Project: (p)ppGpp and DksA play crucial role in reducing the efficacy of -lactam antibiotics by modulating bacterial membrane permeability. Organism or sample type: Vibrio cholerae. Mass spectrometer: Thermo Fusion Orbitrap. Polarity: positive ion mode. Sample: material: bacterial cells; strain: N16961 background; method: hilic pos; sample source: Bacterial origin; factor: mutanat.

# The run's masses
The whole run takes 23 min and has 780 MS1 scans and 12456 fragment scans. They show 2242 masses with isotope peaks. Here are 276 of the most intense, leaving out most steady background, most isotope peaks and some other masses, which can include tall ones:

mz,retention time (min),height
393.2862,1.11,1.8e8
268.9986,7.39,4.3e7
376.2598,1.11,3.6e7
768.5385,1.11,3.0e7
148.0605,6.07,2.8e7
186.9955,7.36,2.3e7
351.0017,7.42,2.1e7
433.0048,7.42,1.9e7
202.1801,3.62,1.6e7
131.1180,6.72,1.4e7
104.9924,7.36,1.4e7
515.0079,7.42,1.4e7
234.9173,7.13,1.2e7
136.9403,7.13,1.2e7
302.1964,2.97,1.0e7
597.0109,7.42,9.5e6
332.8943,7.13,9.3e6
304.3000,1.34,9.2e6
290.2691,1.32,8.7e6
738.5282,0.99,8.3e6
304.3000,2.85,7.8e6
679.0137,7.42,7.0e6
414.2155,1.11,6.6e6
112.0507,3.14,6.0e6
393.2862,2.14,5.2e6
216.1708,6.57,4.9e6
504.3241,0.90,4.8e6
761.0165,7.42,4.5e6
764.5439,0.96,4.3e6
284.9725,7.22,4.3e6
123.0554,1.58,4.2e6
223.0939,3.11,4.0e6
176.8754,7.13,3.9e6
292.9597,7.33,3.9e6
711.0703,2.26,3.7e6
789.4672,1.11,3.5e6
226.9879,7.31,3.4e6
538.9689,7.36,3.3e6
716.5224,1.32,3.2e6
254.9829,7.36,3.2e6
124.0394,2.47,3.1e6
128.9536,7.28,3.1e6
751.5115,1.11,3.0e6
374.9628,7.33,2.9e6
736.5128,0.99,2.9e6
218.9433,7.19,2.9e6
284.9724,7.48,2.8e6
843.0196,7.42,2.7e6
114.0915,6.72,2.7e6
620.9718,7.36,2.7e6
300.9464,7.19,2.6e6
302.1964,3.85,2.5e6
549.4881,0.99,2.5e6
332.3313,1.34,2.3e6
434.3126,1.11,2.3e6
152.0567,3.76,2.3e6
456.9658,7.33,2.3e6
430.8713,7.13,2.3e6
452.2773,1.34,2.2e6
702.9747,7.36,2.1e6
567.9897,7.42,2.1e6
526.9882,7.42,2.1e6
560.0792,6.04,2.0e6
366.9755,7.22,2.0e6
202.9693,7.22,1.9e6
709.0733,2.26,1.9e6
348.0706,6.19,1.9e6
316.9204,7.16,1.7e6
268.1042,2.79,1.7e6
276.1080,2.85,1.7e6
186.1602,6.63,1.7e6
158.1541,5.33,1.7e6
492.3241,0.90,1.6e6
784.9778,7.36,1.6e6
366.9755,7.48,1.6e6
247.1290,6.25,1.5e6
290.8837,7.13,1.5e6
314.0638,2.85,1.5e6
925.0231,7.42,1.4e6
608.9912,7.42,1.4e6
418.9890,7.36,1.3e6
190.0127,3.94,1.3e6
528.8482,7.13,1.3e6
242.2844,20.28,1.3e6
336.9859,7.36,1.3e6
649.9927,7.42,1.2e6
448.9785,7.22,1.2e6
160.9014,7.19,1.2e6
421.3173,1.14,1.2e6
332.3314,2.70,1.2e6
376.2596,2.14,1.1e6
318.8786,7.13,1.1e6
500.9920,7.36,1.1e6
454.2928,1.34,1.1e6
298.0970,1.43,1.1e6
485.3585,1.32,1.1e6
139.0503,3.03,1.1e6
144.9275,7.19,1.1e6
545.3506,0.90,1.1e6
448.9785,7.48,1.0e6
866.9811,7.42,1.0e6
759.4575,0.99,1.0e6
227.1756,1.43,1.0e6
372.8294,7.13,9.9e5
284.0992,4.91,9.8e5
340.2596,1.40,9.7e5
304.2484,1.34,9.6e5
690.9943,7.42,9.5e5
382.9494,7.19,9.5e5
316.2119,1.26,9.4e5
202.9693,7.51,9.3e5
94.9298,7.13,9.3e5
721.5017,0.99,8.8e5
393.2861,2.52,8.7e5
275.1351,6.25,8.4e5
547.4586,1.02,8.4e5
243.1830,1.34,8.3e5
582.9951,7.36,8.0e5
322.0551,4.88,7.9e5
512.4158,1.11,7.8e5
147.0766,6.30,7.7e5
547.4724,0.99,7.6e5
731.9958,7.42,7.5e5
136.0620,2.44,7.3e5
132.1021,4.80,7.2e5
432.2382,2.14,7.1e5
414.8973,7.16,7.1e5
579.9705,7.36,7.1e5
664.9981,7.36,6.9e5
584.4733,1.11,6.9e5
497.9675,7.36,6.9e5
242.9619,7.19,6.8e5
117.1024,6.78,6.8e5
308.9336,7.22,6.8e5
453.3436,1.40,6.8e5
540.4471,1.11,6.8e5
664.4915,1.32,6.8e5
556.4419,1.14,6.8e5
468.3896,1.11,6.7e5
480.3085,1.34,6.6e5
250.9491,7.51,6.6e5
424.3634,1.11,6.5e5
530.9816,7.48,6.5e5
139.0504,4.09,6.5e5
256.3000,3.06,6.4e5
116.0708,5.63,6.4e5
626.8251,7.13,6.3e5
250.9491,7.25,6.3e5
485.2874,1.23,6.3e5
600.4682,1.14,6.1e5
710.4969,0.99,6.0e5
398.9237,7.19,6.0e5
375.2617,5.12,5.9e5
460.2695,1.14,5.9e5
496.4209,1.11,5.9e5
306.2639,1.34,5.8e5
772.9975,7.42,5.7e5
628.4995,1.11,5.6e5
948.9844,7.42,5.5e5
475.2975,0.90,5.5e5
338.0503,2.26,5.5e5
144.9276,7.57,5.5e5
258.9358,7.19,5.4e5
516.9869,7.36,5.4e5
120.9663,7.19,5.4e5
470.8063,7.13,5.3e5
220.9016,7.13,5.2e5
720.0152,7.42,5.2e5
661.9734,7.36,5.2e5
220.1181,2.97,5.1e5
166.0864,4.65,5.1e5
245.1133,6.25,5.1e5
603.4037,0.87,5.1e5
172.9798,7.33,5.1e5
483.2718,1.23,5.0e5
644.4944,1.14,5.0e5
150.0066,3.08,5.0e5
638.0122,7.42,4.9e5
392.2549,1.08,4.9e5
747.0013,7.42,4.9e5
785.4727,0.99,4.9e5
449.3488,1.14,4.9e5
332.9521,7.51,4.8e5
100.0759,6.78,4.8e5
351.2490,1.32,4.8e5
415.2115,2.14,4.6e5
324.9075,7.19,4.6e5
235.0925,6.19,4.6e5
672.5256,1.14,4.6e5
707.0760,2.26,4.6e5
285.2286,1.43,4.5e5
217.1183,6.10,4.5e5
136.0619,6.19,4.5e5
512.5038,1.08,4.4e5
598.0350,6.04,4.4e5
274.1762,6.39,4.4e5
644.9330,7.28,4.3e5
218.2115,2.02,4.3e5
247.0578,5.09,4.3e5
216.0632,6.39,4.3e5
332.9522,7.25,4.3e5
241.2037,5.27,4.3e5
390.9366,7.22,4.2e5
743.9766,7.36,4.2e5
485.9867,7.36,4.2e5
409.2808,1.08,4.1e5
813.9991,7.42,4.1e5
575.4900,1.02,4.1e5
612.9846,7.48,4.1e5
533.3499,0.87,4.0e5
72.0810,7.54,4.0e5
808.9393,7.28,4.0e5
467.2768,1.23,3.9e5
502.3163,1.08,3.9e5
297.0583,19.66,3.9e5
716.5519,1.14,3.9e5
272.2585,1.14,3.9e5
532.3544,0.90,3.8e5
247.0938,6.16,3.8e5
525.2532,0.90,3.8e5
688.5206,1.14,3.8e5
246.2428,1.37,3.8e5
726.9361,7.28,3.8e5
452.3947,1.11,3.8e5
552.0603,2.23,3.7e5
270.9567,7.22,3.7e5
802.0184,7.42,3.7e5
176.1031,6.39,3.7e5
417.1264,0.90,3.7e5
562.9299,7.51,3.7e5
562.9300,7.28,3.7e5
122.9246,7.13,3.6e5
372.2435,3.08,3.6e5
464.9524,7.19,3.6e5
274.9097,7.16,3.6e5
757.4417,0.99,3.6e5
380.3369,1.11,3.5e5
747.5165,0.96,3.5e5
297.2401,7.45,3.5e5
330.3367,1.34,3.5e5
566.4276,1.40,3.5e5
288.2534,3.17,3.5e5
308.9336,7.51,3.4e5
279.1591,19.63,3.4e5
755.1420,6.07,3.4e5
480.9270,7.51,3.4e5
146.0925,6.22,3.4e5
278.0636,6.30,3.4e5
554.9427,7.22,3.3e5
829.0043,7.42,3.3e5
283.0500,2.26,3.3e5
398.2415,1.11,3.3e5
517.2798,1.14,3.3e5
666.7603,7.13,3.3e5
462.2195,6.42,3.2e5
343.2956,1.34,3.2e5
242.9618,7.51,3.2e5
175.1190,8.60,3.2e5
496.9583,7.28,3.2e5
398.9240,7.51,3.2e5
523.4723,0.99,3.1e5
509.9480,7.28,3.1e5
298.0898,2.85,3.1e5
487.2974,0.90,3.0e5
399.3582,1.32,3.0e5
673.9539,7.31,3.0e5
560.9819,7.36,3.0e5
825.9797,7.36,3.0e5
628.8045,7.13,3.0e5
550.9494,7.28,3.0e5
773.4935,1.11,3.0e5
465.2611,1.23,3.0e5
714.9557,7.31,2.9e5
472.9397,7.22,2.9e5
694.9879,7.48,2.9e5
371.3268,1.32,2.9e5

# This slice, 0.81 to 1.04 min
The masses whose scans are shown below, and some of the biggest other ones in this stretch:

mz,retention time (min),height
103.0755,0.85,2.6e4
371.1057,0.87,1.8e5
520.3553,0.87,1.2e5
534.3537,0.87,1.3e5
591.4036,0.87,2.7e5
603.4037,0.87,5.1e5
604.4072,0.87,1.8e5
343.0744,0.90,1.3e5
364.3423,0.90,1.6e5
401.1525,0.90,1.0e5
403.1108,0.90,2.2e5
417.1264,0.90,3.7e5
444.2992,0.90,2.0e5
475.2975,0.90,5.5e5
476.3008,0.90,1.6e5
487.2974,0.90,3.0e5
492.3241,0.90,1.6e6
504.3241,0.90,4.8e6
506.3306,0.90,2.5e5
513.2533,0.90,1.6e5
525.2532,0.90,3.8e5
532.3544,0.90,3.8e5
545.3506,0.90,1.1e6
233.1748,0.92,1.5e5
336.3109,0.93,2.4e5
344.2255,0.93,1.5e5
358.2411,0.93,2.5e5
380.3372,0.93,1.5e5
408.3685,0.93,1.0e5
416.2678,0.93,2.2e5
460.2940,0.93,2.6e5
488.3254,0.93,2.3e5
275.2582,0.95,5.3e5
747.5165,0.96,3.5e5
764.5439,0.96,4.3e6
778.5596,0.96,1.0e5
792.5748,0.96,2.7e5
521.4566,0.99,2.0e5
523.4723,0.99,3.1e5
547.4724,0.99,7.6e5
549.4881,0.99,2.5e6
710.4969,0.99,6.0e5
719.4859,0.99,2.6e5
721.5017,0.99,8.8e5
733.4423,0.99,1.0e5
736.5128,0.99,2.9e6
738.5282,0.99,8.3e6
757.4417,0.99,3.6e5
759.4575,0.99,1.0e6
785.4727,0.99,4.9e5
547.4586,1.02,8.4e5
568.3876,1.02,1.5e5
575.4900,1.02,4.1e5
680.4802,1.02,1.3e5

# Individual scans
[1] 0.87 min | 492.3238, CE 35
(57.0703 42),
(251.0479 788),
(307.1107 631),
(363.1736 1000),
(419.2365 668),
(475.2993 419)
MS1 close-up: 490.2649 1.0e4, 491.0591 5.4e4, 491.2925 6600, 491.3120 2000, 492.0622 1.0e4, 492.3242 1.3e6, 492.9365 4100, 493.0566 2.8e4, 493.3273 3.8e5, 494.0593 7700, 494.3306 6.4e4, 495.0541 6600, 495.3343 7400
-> [M+NH4]+ of C28H43O4P; best candidate, uncertain: bis(2,4-ditert-butylphenyl) hydrogen phosphate, CC(C)(C)c1ccc(OP(=O)(O)Oc2ccc(C(C)(C)C)cc2C(C)(C)C)c(C(C)(C)C)c1. Class: Organic phosphoric acids and derivatives.
Fragment ions: 475.2993: C28H44O4P+ (loss of NH3); 419.2365: C24H36O4P+ (loss of C4H11N); 363.1736: C20H28O4P+; 307.1107: C16H20O4P+; 251.0479: C12H12O4P+; 57.0703: C4H9+
Structure candidates for C28H43O4P [M+NH4]+, most likely first: 0.64 bis(2,4-ditert-butylphenyl) hydrogen phosphate, CC(C)(C)c1ccc(OP(=O)(O)Oc2ccc(C(C)(C)C)cc2C(C)(C)C)c(C(C)(C)C)c1; 0.04 bis(2,6-ditert-butylphenyl) hydrogen phosphate, CC(C)(C)c1cccc(C(C)(C)C)c1OP(=O)(O)Oc1c(C(C)(C)C)cccc1C(C)(C)C; 0.03 bis(3,5-ditert-butylphenyl) hydrogen phosphate, CC(C)(C)c1cc(OP(=O)(O)Oc2cc(C(C)(C)C)cc(C(C)(C)C)c2)cc(C(C)(C)C)c1; 0.29 none of these

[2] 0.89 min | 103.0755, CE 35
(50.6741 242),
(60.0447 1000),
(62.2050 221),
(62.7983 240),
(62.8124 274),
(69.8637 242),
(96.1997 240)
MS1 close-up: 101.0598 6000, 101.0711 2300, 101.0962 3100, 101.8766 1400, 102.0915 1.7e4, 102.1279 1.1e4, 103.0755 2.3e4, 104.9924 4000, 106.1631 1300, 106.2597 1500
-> Ion formula C5H11O2+; adduct and structure open. This scan alone may not settle the call. Some main peaks are unassigned, so the spectrum may be mixed.

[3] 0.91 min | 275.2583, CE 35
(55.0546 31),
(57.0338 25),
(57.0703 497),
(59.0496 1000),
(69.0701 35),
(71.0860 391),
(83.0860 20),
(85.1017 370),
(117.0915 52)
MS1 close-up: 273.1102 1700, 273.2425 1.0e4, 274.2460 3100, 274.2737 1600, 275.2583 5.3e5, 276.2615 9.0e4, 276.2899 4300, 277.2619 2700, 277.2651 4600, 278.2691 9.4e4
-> C16H35O3+; most likely C16H34O3 as [M+H]+. No structure assigned.
Fragment ions: 117.0915: C6H13O2+; 85.1017: C6H13+; 71.0860: C5H11+; 59.0496: C3H7O+; 57.0703: C4H9+
Structure candidates for C16H34O3 [M+H]+, most likely first: 0.11 1-(1-decoxypropan-2-yloxy)propan-2-ol, CCCCCCCCCCOCC(C)OCC(C)O; 0.08 CC(C)CCCC(C)CCOCC(C)OCC(C)O (in silico); 0.81 none of these

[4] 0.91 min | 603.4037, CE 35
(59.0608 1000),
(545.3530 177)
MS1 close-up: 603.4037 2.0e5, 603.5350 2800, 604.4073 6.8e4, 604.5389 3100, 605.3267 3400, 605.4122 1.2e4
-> Candidate ion formulas, none certain: C31H59N2O7S+ 0.08. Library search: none.

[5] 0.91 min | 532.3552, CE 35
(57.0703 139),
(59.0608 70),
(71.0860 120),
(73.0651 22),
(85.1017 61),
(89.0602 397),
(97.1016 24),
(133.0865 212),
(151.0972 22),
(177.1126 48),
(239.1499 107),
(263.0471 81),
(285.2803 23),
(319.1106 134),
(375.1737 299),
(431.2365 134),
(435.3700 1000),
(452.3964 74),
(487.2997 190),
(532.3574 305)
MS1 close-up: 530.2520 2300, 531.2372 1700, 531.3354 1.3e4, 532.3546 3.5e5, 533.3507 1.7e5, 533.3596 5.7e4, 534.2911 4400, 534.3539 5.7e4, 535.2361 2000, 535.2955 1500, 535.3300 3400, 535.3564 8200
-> [M+NH4]+ of C24H50O9S; a weak lead is CCCCCCCCCCCCCCOCCOCCOCCOCCOCCOS(=O)(=O)O or something close to it.
Fragment ions: 532.3574: C24H54NO9S+ precursor; 435.3700: C24H51O6+ (loss of H3NO3S); 239.1499: C10H23O6+; 177.1126: C8H17O4+; 133.0865: C6H13O3+; 89.0602: C4H9O2+; 85.1017: C6H13+; 71.0860: C5H11+; 57.0703: C4H9+

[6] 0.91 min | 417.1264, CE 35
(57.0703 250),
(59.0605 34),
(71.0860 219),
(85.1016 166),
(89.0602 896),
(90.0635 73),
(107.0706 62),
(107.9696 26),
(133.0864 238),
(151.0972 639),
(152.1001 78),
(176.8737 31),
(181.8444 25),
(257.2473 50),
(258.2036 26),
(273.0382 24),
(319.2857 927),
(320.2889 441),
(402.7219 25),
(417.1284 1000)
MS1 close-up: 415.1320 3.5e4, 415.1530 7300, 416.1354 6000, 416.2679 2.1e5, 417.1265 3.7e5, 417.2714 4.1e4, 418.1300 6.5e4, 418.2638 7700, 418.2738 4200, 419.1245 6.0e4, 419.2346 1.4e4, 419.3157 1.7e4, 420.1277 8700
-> No confident formula. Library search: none.

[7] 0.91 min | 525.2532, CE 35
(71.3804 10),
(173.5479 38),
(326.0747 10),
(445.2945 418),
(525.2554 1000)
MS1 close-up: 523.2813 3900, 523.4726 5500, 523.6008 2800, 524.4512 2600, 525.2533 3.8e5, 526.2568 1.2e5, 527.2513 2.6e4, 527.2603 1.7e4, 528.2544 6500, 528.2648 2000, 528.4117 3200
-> Ion formula C29H43KO4P+; adduct and structure open. This ion alone may not settle the call.

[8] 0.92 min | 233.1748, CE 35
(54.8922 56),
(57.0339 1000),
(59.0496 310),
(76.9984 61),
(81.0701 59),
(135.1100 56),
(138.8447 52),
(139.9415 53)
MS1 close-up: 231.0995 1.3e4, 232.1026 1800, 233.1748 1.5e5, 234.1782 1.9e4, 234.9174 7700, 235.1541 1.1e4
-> Ion formula C12H25O4+; adduct and structure open.
Fragment ions: 81.0701: C6H9+; 59.0496: C3H7O+; 57.0339: C3H5O+
Structure candidates, most likely first: 0.05 C=CCOCC(C)OCC(C)OCC(C)O as [M+H]+; 0.05 Tetrapropylene glycol, CC(O)COC(C)COC(C)COC(C)CO as [M+H-H2O]+; 0.90 none of these

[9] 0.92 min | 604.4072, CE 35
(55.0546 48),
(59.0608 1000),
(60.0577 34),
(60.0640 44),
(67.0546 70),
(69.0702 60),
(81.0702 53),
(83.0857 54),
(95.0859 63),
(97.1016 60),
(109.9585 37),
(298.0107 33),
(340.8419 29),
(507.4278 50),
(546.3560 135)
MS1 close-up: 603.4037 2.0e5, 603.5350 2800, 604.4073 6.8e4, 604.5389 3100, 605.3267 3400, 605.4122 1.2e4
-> Tentative composition C31H58NO10+. This spectrum alone may not be enough to confirm it. Some main peaks are unassigned, so the spectrum may be mixed.

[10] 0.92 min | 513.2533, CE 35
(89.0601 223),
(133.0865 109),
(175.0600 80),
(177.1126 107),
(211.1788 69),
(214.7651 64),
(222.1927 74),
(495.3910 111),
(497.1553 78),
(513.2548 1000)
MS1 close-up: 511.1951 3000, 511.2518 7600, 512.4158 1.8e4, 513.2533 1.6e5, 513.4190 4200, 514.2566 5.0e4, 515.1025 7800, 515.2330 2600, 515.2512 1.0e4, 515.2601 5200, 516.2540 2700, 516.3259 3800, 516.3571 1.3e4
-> Appears at about the same time as scan 1, and together they fit one molecule, C28H43O4P, as [M+NH4]+ there and [M+K]+ here. The ion is then C28H43KO4P+.

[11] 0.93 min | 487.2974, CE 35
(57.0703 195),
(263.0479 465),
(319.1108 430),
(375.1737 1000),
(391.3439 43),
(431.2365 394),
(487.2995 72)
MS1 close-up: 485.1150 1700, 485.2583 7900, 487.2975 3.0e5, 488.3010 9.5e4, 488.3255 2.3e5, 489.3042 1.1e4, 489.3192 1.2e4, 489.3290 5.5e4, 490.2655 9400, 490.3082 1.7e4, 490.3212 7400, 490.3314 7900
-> Appears at about the same time as scan 7, and together they fit one molecule, C29H43O4P, as [M+K]+ there and [M+H]+ here. [M+H]+ of C29H43O4P; best candidate, uncertain: CC(C)(C)c1cc2c(c(C(C)(C)C)c1)OP(=O)(O)Oc1c(cc(C(C)(C)C)cc1C(C)(C)C)C2. Class: Organic phosphoric acids and derivatives.
Fragment ions: 487.2995: C29H44O4P+ precursor; 431.2365: C25H36O4P+ (loss of C4H8); 375.1737: C21H28O4P+; 319.1108: C17H20O4P+; 263.0479: C13H12O4P+; 57.0703: C4H9+
Structure candidates for C29H43O4P [M+H]+, most likely first: 0.54 CC(C)(C)c1cc2c(c(C(C)(C)C)c1)OP(=O)(O)Oc1c(cc(C(C)(C)C)cc1C(C)(C)C)C2; 0.04 CC(C)(C)c1ccc2c(C(C)(C)C)c1Cc1c(C(C)(C)C)ccc(c1C(C)(C)C)OP(=O)(O)O2; 0.04 COP1(=O)Oc2c(cc(C(C)(C)C)cc2C(C)(C)C)-c2cc(C(C)(C)C)cc(C(C)(C)C)c2O1; 0.04 CC(C)(C)c1cc2c(c(C(C)(C)C)c1)Cc1c(cc(C(C)(C)C)cc1C(C)(C)C)OP(=O)(O)O2; 0.34 none of these

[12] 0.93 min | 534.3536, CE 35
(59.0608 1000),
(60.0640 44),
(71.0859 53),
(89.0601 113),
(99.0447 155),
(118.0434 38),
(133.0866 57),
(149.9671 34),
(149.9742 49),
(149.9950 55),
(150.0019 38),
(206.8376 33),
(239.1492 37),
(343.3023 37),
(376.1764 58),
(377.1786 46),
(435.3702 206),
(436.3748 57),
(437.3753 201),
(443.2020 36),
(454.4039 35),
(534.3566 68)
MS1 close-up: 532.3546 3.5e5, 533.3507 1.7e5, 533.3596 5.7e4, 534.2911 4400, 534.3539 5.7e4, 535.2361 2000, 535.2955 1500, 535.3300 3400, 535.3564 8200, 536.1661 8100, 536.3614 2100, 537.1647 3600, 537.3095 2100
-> No confident formula. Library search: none.

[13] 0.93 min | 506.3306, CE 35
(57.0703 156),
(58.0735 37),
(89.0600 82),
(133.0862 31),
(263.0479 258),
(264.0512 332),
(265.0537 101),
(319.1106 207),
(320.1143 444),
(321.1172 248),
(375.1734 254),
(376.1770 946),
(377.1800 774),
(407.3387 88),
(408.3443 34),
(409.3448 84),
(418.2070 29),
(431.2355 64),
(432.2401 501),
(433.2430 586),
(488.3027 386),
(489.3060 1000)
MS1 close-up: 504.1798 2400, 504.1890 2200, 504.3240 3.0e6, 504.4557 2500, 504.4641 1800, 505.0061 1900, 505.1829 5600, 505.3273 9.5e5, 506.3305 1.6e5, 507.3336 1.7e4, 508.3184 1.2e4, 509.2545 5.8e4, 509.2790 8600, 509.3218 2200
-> Tentative composition C29H47NO4P+. What was isolated is the M+2 isotope of that ion.

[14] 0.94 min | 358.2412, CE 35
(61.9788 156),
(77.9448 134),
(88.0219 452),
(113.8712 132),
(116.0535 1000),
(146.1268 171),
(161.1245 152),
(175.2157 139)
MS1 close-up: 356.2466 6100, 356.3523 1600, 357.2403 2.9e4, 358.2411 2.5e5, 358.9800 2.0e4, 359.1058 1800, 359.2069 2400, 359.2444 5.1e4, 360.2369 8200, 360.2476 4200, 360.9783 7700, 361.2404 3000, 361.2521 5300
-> Candidate ion formulas, none certain: C19H36NO3S+ 0.47. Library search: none.

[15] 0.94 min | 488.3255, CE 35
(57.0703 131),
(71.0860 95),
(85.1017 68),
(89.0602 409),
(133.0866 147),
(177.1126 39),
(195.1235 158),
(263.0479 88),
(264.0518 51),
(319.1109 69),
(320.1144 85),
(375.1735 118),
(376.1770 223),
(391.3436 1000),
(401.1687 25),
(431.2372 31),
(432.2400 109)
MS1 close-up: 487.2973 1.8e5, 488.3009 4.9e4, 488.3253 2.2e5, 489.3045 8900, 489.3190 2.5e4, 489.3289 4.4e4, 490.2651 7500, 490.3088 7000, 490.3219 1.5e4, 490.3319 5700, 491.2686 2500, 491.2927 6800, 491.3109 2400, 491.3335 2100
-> Likely CCCCCCCCCCCCCCOCCOCCOCCOCCOS(=O)(=O)O or a close isomer (C22H46O8S, [M+NH4]+).
Fragment ions: 391.3436: C22H47O5+ (loss of H3NO3S); 195.1235: C8H19O5+; 133.0866: C6H13O3+; 89.0602: C4H9O2+; 85.1017: C6H13+; 71.0860: C5H11+; 57.0703: C4H9+

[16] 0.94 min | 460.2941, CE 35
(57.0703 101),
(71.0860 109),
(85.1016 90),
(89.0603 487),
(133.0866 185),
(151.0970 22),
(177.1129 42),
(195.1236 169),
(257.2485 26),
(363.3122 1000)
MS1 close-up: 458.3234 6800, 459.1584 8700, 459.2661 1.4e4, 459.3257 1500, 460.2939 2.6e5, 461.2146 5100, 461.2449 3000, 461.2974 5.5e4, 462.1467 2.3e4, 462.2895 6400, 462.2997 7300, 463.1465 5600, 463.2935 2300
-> Likely CCCCCCCCCCCCOCCOCCOCCOCCOS(=O)(=O)O or a close isomer (C20H42O8S, [M+NH4]+). Class: Organic sulfuric acids and derivatives.
Fragment ions: 363.3122: C20H43O5+ (loss of H3NO3S); 195.1236: C8H19O5+; 177.1129: C8H17O4+; 133.0866: C6H13O3+; 89.0603: C4H9O2+; 85.1016: C6H13+; 71.0860: C5H11+; 57.0703: C4H9+

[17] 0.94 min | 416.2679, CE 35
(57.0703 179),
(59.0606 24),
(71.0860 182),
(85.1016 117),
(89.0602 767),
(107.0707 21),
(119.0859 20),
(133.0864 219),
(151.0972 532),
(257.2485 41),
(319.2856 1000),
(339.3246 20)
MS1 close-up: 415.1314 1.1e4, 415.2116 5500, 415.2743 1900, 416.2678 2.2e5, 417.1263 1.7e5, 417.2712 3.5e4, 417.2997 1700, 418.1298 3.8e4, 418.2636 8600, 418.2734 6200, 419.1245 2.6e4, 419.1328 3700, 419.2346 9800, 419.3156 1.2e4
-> [M+NH4]+ of C18H38O7S; a weak lead is 2-[2-(2-dodecoxyethoxy)ethoxy]ethyl hydrogen sulfate, CCCCCCCCCCCCOCCOCCOCCOS(=O)(=O)O or something close to it. Class: Organic sulfuric acids and derivatives.
Fragment ions: 319.2856: C18H39O4+ (loss of H3NO3S); 257.2485: C16H33O2+; 151.0972: C6H15O4+; 133.0864: C6H13O3+; 89.0602: C4H9O2+; 85.1016: C6H13+; 71.0860: C5H11+; 57.0703: C4H9+

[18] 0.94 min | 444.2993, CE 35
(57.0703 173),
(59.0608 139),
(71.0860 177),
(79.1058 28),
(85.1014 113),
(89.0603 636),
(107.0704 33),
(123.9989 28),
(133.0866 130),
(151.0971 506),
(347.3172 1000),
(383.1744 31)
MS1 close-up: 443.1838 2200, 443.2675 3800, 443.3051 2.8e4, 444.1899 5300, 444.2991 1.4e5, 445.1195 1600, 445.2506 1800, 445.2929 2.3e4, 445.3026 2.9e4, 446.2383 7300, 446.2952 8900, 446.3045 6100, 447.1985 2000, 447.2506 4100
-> Likely 2-[2-(2-tetradecoxyethoxy)ethoxy]ethyl hydrogen sulfate, CCCCCCCCCCCCCCOCCOCCOCCOS(=O)(=O)O or a close isomer (C20H42O7S, [M+NH4]+). Class: Organic sulfuric acids and derivatives.
Fragment ions: 347.3172: C20H43O4+ (loss of H3NO3S); 151.0971: C6H15O4+; 133.0866: C6H13O3+; 89.0603: C4H9O2+; 85.1014: C6H13+; 71.0860: C5H11+; 57.0703: C4H9+

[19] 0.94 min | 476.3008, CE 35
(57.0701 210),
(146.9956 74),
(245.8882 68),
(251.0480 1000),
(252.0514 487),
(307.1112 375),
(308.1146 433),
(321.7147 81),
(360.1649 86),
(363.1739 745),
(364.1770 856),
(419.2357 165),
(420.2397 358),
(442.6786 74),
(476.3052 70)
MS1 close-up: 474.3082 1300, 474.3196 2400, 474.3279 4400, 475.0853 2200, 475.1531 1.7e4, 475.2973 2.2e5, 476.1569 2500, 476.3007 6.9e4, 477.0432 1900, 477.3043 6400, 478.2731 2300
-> [M+H]+ of C28H43O4P; best candidate, uncertain: bis(2,4-ditert-butylphenyl) hydrogen phosphate, CC(C)(C)c1ccc(OP(=O)(O)Oc2ccc(C(C)(C)C)cc2C(C)(C)C)c(C(C)(C)C)c1. Class: Organic phosphoric acids and derivatives. What was isolated is the M+1 isotope of that ion.

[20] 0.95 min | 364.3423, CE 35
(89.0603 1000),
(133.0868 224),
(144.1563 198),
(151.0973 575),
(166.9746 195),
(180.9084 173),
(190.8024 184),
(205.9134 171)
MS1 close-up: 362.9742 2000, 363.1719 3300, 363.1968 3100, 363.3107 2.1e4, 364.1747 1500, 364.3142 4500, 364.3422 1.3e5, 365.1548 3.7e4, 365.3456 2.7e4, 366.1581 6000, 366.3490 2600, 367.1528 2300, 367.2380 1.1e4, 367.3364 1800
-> C20H46NO4+; most likely C20H42O4 as [M+NH4]+. No structure assigned.
Fragment ions: 151.0973: C6H15O4+
Structure candidates for C20H42O4 [M+NH4]+, most likely first: 0.51 2-[2-(2-tetradecoxyethoxy)ethoxy]ethanol, CCCCCCCCCCCCCCOCCOCCOCCO; 0.05 2-[2-(2-tetradecan-2-yloxyethoxy)ethoxy]ethanol, CCCCCCCCCCCCC(C)OCCOCCOCCO; 0.44 none of these

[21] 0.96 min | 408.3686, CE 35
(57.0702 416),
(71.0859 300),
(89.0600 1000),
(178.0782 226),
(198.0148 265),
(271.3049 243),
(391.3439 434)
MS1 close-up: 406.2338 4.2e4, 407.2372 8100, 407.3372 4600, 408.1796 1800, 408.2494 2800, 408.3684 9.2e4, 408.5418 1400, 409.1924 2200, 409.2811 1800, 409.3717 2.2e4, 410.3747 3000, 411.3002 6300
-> C22H50NO5+; most likely C22H46O5 as [M+NH4]+. No structure assigned.
Fragment ions: 391.3439: C22H47O5+ (loss of NH3); 71.0859: C5H11+; 57.0702: C4H9+
Structure candidates for C22H46O5 [M+NH4]+, most likely first: 0.42 2-[2-[2-(2-tetradecoxyethoxy)ethoxy]ethoxy]ethanol, CCCCCCCCCCCCCCOCCOCCOCCOCCO; 0.03 1-[2-[2-[2-(2-butoxyethoxy)ethoxy]ethoxy]ethoxy]decane, CCCCCCCCCCOCCOCCOCCOCCOCCCC; 0.55 none of these

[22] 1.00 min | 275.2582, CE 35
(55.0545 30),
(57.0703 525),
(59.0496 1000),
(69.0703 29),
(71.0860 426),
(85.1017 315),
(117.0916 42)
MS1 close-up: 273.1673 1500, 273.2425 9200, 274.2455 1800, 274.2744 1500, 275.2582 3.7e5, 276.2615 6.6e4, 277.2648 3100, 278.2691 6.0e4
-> C16H35O3+; most likely C16H34O3 as [M+H]+. No structure assigned.
Fragment ions: 117.0916: C6H13O2+; 85.1017: C6H13+; 71.0860: C5H11+; 59.0496: C3H7O+; 57.0703: C4H9+
Structure candidates for C16H34O3 [M+H]+, most likely first: 0.11 1-(1-decoxypropan-2-yloxy)propan-2-ol, CCCCCCCCCCOCC(C)OCC(C)O; 0.08 CC(C)CCCC(C)CCOCC(C)OCC(C)O (in silico); 0.81 none of these

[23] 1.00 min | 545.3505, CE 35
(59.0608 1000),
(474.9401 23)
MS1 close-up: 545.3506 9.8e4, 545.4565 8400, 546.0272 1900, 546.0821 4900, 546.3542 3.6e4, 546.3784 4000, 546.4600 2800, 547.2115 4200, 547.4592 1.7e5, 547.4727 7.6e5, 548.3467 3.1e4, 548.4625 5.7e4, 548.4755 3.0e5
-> Tentative composition C31H50N2O4P+. This ion alone may not settle the call.
Fragment ions: 59.0608: C2H7N2+

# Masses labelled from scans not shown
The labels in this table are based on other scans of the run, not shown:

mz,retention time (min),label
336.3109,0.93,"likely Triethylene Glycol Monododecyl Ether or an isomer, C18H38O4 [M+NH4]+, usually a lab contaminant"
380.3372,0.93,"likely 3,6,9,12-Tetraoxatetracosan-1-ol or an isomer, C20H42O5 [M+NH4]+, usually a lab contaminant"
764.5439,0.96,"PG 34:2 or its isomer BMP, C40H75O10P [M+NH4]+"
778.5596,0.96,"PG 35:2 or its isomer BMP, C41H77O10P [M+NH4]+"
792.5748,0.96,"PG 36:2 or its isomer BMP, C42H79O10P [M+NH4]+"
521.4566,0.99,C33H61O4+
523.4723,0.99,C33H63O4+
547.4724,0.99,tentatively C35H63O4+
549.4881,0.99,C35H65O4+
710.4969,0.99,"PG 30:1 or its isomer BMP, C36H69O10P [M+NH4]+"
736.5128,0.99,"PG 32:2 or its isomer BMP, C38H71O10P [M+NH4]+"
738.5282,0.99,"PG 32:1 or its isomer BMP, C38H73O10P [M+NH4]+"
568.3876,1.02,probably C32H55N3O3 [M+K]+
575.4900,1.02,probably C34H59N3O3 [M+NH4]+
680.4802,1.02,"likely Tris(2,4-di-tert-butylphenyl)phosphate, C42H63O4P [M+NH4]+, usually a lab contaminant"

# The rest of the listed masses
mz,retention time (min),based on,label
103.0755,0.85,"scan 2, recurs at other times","probably C5H11O2+ (the spectrum may be mixed) (perhaps background, or a peak's tail)"
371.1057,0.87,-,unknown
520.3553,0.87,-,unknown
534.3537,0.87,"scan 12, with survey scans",probably an isotope peak of 532.3544
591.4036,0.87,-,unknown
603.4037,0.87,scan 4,unknown
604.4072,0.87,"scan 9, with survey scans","probably an isotope peak of 603.4037, and not the ion that its scan alone suggests"
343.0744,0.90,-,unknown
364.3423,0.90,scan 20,"probably C20H42O4 [M+NH4]+, in a PEG-type series, so probably a contaminant"
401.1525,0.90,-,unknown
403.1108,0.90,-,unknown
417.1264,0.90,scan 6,unknown
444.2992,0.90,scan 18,"likely 2-[2-(2-tetradecoxyethoxy)ethoxy]ethyl hydrogen sulfate or an isomer, C20H42O7S [M+NH4]+, usually a lab contaminant"
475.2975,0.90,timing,"probably [M+H]+ of the molecule that gives 492.3241 (C28H43O4P), usually a lab contaminant"
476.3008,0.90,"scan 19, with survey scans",probably an isotope peak of 475.2975
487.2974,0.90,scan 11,"tentatively CC(C)(C)c1cc2c(c(C(C)(C)C)c1)OP(=O)(O)Oc1c(cc(C(C)(C)C)cc1C(C)(C)C)C2, C29H43O4P [M+H]+, usually a lab contaminant"
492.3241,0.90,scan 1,"tentatively bis(2,4-ditert-butylphenyl) hydrogen phosphate, C28H43O4P [M+NH4]+, usually a lab contaminant"
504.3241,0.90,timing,"probably [M+NH4]+ of the molecule that gives 487.2974 (C29H43O4P), usually a lab contaminant"
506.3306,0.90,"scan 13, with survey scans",probably an isotope peak of 504.3241
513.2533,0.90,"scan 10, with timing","probably [M+K]+ of the molecule that gives 492.3241 (C28H43O4P), usually a lab contaminant"
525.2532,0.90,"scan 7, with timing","probably [M+K]+ of the molecule that gives 487.2974 (C29H43O4P), usually a lab contaminant"
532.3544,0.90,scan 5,"tentatively CCCCCCCCCCCCCCOCCOCCOCCOCCOCCOS(=O)(=O)O or an isomer, C24H50O9S [M+NH4]+, usually a lab contaminant"
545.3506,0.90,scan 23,tentatively C31H50N2O4P+
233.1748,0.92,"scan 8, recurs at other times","C12H25O4+ (perhaps background, or a peak's tail)"
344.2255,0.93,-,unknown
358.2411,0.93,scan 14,unknown
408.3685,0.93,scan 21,"probably C22H46O5 [M+NH4]+, in a PEG-type series, so probably a contaminant"
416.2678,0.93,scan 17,"tentatively 2-[2-(2-dodecoxyethoxy)ethoxy]ethyl hydrogen sulfate or an isomer, C18H38O7S [M+NH4]+, usually a lab contaminant"
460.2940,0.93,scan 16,"likely CCCCCCCCCCCCOCCOCCOCCOCCOS(=O)(=O)O or an isomer, C20H42O8S [M+NH4]+, usually a lab contaminant"
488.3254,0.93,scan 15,"likely CCCCCCCCCCCCCCOCCOCCOCCOCCOS(=O)(=O)O or an isomer, C22H46O8S [M+NH4]+, usually a lab contaminant"
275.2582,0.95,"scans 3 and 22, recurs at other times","probably C16H34O3 [M+H]+ (perhaps background, or a peak's tail)"
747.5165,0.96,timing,probably [M+H]+ of the molecule that gives 764.5439 (PG 34:2 or its isomer BMP)
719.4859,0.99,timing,probably [M+H]+ of the molecule that gives 736.5128 (PG 32:2 or its isomer BMP)
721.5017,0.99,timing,probably [M+H]+ of the molecule that gives 738.5282 (PG 32:1 or its isomer BMP)
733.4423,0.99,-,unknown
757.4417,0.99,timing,probably [M+K]+ of the molecule that gives 736.5128 (PG 32:2 or its isomer BMP)
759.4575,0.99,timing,probably [M+K]+ of the molecule that gives 738.5282 (PG 32:1 or its isomer BMP)
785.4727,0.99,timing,probably [M+K]+ of the molecule that gives 764.5439 (PG 34:2 or its isomer BMP)
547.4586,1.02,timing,probably [M+NH4]+ of the molecule that gives 568.3876 (C32H55N3O3)

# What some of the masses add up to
- At 0.90 min, 3 masses probably come from one molecule, tentatively bis(2,4-ditert-butylphenyl) hydrogen phosphate (C28H43O4P), usually a lab contaminant: 492.3241 [M+NH4]+, 475.2975 [M+H]+ and 513.2533 [M+K]+.
- At 0.90 min, 3 masses probably come from one molecule, tentatively CC(C)(C)c1cc2c(c(C(C)(C)C)c1)OP(=O)(O)Oc1c(cc(C(C)(C)C)cc1C(C)(C)C)C2 (C29H43O4P), usually a lab contaminant: 487.2974 [M+H]+, 504.3241 [M+NH4]+ and 525.2532 [M+K]+.
- At 0.96 min, 3 masses probably come from one molecule, PG 34:2 or its isomer BMP (C40H75O10P): 764.5439 [M+NH4]+, 747.5165 [M+H]+ and 785.4727 [M+K]+.
- At 0.99 min, 3 masses probably come from one molecule, PG 32:1 or its isomer BMP (C38H73O10P): 738.5282 [M+NH4]+, 721.5017 [M+H]+ and 759.4575 [M+K]+.
- At 0.99 min, 3 masses probably come from one molecule, PG 32:2 or its isomer BMP (C38H71O10P): 736.5128 [M+NH4]+, 719.4859 [M+H]+ and 757.4417 [M+K]+.
- At 1.02 min, 2 masses probably come from one molecule, C32H55N3O3: 568.3876 [M+K]+ and 547.4586 [M+NH4]+.